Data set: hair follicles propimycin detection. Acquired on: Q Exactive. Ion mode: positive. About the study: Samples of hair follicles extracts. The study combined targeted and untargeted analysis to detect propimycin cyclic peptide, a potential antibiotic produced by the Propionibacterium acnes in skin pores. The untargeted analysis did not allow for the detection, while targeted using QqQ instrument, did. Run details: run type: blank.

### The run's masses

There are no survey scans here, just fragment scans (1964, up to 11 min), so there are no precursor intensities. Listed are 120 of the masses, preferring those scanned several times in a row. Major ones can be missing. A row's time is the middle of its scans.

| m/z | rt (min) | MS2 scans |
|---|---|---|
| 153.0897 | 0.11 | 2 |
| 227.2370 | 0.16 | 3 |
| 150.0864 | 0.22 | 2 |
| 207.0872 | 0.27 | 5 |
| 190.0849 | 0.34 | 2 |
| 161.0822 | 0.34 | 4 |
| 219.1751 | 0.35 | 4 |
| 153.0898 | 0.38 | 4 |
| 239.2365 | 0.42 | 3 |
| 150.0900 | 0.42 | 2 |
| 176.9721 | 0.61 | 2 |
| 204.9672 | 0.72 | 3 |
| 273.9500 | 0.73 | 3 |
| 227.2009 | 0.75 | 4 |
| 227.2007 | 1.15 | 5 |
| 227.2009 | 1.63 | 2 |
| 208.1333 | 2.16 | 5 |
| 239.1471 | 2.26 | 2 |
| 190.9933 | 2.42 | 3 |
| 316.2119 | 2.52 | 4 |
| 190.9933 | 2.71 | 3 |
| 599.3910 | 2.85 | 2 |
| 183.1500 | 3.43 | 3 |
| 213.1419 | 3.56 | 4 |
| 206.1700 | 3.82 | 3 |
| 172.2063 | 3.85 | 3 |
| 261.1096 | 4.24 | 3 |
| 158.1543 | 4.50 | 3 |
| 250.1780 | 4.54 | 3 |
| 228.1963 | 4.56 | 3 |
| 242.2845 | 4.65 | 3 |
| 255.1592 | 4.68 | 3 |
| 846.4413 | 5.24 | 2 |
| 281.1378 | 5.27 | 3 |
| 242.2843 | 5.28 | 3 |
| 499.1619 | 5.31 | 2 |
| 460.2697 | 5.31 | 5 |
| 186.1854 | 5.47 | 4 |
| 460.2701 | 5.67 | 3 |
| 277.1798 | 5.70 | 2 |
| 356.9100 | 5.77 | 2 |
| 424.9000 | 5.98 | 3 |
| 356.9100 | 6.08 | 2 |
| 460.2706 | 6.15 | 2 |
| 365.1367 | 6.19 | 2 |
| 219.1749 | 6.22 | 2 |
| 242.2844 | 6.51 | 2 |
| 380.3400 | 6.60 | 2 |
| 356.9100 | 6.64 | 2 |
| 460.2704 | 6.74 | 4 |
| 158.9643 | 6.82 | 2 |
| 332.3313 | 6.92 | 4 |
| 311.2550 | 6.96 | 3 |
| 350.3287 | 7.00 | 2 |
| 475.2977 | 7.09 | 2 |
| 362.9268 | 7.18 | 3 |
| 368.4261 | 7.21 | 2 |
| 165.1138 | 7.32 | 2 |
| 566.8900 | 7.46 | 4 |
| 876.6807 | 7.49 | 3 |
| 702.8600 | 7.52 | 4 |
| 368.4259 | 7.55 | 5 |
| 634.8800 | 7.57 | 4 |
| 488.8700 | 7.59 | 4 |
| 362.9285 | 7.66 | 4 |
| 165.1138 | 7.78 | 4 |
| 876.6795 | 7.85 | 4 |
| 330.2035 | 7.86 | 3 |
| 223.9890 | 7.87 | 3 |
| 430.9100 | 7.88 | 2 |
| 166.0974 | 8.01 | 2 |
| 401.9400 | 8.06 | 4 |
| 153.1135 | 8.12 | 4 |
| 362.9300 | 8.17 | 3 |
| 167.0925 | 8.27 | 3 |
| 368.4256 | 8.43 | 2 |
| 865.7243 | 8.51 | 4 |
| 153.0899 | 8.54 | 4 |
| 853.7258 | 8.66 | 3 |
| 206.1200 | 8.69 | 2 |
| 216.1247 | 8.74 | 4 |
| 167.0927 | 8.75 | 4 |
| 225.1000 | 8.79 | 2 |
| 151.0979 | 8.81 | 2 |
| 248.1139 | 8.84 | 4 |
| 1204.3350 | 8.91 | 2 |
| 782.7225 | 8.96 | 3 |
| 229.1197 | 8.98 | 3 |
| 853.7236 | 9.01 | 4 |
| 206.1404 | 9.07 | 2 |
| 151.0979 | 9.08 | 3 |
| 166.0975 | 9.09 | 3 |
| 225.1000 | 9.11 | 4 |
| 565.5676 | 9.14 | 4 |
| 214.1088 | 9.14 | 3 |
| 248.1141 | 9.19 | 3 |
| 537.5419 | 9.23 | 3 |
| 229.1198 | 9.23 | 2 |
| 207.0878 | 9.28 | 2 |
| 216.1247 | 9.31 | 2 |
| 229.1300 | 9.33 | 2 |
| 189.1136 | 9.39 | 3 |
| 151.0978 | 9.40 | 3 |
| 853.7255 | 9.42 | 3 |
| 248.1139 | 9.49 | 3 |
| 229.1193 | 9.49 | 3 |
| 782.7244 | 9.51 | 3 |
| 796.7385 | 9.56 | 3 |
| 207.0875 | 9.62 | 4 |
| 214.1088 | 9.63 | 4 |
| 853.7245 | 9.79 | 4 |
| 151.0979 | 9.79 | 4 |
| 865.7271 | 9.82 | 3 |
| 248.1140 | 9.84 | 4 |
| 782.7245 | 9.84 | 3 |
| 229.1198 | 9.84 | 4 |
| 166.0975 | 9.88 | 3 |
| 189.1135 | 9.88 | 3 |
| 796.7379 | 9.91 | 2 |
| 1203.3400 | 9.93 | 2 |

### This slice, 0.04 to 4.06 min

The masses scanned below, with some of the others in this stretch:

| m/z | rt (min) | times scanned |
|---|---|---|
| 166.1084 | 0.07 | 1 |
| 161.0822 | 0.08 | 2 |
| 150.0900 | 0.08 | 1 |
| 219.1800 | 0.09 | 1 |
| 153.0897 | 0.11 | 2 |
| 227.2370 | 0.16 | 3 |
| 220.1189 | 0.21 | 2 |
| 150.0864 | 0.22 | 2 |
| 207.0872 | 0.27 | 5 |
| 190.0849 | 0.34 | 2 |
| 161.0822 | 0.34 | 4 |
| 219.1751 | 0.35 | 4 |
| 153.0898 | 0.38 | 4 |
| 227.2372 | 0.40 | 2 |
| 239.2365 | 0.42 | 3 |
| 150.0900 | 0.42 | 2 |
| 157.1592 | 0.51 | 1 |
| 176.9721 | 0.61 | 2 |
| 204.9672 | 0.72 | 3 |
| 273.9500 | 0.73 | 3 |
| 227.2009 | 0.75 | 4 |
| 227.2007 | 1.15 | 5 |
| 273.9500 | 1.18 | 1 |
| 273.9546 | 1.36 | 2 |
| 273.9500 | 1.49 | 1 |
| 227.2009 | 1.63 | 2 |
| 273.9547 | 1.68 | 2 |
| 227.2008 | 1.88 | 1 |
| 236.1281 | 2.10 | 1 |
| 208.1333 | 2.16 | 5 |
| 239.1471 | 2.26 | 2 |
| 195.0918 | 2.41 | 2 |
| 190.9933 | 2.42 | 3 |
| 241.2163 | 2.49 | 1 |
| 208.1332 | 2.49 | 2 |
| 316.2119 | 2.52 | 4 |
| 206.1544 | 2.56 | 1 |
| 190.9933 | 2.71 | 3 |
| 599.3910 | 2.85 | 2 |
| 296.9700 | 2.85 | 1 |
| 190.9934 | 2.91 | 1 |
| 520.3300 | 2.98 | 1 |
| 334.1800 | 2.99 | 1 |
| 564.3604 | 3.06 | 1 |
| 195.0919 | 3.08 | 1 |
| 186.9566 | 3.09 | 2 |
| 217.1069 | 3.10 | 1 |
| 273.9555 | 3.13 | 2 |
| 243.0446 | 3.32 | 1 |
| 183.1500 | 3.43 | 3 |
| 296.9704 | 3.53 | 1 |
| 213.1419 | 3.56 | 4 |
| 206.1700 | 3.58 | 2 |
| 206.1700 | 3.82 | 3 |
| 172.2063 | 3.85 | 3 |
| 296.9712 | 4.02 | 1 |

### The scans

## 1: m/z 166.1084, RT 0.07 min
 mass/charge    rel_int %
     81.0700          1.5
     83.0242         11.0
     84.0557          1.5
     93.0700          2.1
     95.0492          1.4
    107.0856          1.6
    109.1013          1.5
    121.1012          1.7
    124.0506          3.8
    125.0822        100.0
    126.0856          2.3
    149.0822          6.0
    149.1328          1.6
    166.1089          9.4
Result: Composition C7H12N5+; not identified further.
Assigned peaks:
  125.0822: C5H9N4+
  149.0822: C7H9N4+
  166.1089: C7H12N5+ precursor

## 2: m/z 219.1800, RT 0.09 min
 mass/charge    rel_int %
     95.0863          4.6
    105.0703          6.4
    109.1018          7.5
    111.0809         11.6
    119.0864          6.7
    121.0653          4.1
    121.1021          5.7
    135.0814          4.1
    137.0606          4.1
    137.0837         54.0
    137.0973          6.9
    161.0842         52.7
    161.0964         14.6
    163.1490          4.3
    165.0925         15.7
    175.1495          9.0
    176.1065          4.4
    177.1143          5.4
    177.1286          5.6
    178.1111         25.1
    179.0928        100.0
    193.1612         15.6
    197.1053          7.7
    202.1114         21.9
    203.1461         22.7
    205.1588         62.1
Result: Unknown.

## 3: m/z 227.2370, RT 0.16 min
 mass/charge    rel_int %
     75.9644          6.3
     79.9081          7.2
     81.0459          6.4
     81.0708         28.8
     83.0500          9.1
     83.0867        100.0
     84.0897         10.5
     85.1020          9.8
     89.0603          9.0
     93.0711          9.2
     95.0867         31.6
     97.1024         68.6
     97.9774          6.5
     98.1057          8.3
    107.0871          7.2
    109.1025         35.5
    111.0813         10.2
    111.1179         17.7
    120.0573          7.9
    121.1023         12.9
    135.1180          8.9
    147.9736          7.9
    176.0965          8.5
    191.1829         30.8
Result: Composition C15H31O+; not identified further.
Assigned peaks:
  81.0708: C6H9+
  83.0867: C6H11+
  85.1020: C6H13+
  95.0867: C7H11+
  97.1024: C7H13+
  109.1025: C8H13+
  111.1179: C8H15+

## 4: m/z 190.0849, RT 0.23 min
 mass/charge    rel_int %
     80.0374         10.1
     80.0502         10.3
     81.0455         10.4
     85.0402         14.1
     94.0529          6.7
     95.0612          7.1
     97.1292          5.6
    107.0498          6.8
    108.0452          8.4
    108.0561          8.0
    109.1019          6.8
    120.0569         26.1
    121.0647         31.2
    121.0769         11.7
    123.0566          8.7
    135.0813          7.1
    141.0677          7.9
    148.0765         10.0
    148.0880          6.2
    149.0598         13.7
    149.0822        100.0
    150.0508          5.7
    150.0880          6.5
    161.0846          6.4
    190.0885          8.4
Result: Formula candidates: C11H12NO2+ 0.49. Low-mass fragments fit 109.1019 C8H13+, 95.0612 C5H7N2+, 85.0402 C3H5N2O+, 81.0455 C4H5N2+, 80.0502 C5H6N+.

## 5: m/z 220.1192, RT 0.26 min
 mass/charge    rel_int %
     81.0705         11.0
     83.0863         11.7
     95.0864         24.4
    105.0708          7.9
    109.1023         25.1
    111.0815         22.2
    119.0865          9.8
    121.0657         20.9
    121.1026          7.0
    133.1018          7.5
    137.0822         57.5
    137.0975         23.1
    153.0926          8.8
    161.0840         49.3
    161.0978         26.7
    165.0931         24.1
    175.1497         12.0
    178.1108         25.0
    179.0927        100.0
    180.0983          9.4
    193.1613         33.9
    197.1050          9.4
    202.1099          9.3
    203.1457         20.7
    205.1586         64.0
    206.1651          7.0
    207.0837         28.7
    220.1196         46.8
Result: Composition C10H14N5O+; not identified further. Another ion of the same compound would help confirm this.
Assigned peaks:
  81.0705: C6H9+
  83.0863: C6H11+
  95.0864: C7H11+
  111.0815: C7H11O+
  137.0822: C6H9N4+
  179.0927: C8H11N4O+
  202.1099: C10H12N5+
  220.1196: C10H14N5O+ precursor

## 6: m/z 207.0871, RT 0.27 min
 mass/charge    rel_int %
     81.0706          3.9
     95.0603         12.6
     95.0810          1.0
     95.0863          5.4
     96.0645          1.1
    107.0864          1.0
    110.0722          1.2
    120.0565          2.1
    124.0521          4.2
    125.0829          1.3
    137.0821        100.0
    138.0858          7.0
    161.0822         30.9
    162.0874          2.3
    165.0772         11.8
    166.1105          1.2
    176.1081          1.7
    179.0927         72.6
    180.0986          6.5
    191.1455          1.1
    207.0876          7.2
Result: Composition C9H11N4O2+; not identified further.
Assigned peaks:
  95.0603: C5H7N2+
  95.0863: C7H11+
  137.0821: C6H9N4+
  161.0822: C8H9N4+
  165.0772: C7H9N4O+
  179.0927: C8H11N4O+
  207.0876: C9H11N4O2+ precursor

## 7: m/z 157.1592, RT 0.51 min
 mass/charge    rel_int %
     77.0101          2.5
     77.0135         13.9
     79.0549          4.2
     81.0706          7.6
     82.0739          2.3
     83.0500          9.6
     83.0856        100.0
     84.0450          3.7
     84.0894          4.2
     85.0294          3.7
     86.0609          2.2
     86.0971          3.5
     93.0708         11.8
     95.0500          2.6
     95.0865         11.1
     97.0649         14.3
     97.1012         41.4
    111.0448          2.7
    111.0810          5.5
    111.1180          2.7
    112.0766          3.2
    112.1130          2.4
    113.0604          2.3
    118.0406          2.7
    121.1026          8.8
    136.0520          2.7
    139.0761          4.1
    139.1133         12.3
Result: Likely formula C10H20O ([M+H]+, ion C10H21O+).
Assigned peaks:
  81.0706: C6H9+
  83.0856: C6H11+
  95.0865: C7H11+
  97.1012: C7H13+

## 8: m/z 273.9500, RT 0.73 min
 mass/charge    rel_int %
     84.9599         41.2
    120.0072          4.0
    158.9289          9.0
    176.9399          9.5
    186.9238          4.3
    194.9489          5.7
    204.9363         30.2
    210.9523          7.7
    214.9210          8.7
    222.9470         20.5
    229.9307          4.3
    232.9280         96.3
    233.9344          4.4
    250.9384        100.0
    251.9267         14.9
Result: Likely inorganic or metal-containing ion.

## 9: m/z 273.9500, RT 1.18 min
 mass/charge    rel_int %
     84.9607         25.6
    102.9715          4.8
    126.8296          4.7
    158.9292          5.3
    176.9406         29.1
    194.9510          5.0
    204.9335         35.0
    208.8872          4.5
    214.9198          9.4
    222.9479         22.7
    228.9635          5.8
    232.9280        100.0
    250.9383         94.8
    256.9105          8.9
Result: Likely inorganic or metal-containing ion.

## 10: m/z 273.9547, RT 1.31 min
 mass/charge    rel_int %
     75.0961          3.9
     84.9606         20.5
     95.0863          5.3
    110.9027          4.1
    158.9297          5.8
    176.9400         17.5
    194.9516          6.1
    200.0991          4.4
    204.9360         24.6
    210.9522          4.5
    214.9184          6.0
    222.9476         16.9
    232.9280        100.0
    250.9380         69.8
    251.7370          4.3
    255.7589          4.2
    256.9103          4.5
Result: Likely inorganic or metal-containing ion.

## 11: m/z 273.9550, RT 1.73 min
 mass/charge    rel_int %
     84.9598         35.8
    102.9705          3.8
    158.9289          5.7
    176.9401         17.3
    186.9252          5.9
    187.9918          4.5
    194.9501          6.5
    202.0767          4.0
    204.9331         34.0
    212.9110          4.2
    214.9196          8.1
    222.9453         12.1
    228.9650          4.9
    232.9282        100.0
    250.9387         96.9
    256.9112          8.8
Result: Likely inorganic or metal-containing ion.

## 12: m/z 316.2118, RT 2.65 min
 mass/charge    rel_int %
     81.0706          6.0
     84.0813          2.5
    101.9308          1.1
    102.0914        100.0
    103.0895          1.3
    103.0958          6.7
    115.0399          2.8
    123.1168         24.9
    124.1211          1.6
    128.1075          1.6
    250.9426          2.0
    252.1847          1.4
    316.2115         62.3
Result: Likely formula C16H29NO5 ([M+H]+, ion C16H30NO5+). Likely class: Fatty Acyls.
Assigned peaks:
  81.0706: C6H9+
  102.0914: C5H12NO+
  123.1168: C9H15+
  316.2115: C16H30NO5+ precursor
Ranked candidates for C16H29NO5 [M+H]+:
  COC(=O)CCC(=O)OCCN1C(C)(C)CC(O)CC1(C)C 11%
  CC1(C)CC(OC(=O)CCCC(=O)O)CC(C)(C)N1CCO (in silico) 3%
  COC(=O)CCC(=O)OC1CC(C)(C)N(CCO)C(C)(C)C1 (in silico) 3%
  none of these 83%

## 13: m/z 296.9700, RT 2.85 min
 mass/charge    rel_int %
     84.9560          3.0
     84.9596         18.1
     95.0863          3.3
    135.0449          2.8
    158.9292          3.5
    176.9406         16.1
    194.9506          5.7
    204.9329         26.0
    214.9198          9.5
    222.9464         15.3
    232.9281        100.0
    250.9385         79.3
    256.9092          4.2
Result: Likely inorganic or metal-containing ion.

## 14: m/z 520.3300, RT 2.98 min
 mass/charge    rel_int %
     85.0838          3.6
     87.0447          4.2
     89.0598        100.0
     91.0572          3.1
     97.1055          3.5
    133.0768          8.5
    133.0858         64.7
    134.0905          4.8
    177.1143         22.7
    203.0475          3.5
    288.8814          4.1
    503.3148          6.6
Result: Composition C22H50NO12+; not identified further. Likely class: Organooxygen compounds.
Assigned peaks:
  87.0447: C4H7O2+
  89.0598: C4H9O2+
  133.0858: C6H13O3+

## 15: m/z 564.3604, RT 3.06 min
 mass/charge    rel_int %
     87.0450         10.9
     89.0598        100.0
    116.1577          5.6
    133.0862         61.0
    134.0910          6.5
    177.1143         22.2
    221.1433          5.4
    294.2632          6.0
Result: Composition C24H54NO13+; not identified further. Likely class: Organooxygen compounds.
Assigned peaks:
  87.0450: C4H7O2+
  89.0598: C4H9O2+
  133.0862: C6H13O3+

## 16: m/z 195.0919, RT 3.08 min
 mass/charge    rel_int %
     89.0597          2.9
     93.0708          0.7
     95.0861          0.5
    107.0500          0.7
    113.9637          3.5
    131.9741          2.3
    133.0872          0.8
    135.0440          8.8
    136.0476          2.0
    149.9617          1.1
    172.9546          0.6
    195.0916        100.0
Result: Low-mass fragments fit 95.0861 C7H11+, 93.0708 C7H9+.

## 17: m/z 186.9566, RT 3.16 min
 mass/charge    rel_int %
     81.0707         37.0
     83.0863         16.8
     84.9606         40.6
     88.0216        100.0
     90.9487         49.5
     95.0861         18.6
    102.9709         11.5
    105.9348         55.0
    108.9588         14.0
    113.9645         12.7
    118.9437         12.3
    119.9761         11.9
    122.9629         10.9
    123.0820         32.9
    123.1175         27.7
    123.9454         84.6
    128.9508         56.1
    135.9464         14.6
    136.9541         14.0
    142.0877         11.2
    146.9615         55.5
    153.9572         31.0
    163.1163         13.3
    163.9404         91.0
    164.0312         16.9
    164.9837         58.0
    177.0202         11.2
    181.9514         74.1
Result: Likely inorganic or metal-containing ion.

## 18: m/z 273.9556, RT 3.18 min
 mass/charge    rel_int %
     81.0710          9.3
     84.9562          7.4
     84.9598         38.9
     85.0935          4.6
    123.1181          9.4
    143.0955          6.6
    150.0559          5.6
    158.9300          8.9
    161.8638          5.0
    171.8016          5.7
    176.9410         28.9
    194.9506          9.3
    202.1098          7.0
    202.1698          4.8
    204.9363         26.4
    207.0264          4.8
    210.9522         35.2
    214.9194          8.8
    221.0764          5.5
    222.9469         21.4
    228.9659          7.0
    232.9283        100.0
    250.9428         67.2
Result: Likely inorganic or metal-containing ion.

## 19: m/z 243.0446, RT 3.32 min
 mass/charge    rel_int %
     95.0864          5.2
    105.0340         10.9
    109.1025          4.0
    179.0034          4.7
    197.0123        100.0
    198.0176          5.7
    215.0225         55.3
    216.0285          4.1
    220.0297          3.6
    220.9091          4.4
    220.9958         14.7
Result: Best ion formula, uncertain: C12H12KO3+. Another ion of the same compound would help confirm this. Much of the strong signal is not assigned to this ion.

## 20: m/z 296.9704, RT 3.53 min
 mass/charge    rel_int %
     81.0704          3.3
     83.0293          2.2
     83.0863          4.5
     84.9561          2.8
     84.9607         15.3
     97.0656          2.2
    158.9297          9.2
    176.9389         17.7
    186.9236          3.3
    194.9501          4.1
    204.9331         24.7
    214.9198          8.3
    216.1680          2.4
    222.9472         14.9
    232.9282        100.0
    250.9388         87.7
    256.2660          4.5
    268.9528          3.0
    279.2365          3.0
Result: Likely inorganic or metal-containing ion.

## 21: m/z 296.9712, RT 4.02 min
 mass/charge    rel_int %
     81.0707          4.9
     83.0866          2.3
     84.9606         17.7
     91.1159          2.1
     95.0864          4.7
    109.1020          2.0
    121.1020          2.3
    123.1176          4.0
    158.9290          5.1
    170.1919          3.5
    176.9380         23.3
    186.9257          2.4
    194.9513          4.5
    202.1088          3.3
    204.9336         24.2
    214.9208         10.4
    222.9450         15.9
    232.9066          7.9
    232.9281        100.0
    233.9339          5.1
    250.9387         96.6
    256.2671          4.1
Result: Likely inorganic or metal-containing ion.

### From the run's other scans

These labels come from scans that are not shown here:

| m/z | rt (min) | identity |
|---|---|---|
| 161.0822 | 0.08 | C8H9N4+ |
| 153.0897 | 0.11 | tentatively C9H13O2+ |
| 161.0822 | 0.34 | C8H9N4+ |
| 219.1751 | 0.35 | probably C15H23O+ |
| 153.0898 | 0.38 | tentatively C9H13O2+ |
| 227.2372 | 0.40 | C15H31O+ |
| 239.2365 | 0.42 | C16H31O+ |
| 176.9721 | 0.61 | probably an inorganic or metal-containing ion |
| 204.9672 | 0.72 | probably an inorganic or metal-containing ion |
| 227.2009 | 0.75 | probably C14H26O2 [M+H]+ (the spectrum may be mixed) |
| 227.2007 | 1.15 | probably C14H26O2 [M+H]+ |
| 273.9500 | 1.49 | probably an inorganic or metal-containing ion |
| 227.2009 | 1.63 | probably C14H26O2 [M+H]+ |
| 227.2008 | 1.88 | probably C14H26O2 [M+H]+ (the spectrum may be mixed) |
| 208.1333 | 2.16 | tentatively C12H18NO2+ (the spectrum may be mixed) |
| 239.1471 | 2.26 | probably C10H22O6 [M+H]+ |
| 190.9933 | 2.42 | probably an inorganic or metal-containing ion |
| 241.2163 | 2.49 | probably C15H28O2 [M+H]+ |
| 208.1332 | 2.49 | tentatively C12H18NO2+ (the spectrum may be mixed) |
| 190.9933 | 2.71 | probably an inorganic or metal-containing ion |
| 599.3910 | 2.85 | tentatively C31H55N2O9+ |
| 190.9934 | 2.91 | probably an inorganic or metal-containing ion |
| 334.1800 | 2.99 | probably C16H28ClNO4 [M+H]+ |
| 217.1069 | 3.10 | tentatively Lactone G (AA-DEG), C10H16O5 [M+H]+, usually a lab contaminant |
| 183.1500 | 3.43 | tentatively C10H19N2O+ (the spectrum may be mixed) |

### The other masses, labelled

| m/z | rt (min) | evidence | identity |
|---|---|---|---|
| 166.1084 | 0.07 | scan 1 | C7H12N5+ |
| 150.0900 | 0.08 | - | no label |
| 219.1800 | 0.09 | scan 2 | no label |
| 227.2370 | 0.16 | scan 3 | C15H31O+ |
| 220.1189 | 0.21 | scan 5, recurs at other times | probably C10H14N5O+ (perhaps background, or a peak's tail) |
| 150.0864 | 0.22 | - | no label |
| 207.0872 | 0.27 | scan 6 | C9H11N4O2+ |
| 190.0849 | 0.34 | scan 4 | no label |
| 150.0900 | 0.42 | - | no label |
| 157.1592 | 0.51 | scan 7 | probably C10H20O [M+H]+ |
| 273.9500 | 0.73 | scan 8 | probably an inorganic or metal-containing ion |
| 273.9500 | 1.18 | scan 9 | probably an inorganic or metal-containing ion |
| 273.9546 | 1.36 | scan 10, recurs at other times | probably an inorganic or metal-containing ion (perhaps background, or a peak's tail) |
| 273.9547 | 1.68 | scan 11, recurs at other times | probably an inorganic or metal-containing ion (perhaps background, or a peak's tail) |
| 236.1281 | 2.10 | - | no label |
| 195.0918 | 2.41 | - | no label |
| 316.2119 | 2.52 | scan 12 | probably C16H29NO5 [M+H]+ |
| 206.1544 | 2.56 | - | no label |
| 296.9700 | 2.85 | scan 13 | probably an inorganic or metal-containing ion |
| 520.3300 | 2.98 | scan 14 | C22H50NO12+ |
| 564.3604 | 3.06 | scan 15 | C24H54NO13+ |
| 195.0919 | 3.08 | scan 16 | no label |
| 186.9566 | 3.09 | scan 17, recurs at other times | probably an inorganic or metal-containing ion (perhaps background, or a peak's tail) |
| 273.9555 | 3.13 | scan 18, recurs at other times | probably an inorganic or metal-containing ion (perhaps background, or a peak's tail) |
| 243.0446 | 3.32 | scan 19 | tentatively C12H12KO3+ (the spectrum may be mixed) |
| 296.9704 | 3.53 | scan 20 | probably an inorganic or metal-containing ion |
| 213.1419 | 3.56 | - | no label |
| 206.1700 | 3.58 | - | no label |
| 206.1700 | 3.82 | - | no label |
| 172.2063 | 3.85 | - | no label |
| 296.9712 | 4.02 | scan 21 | probably an inorganic or metal-containing ion |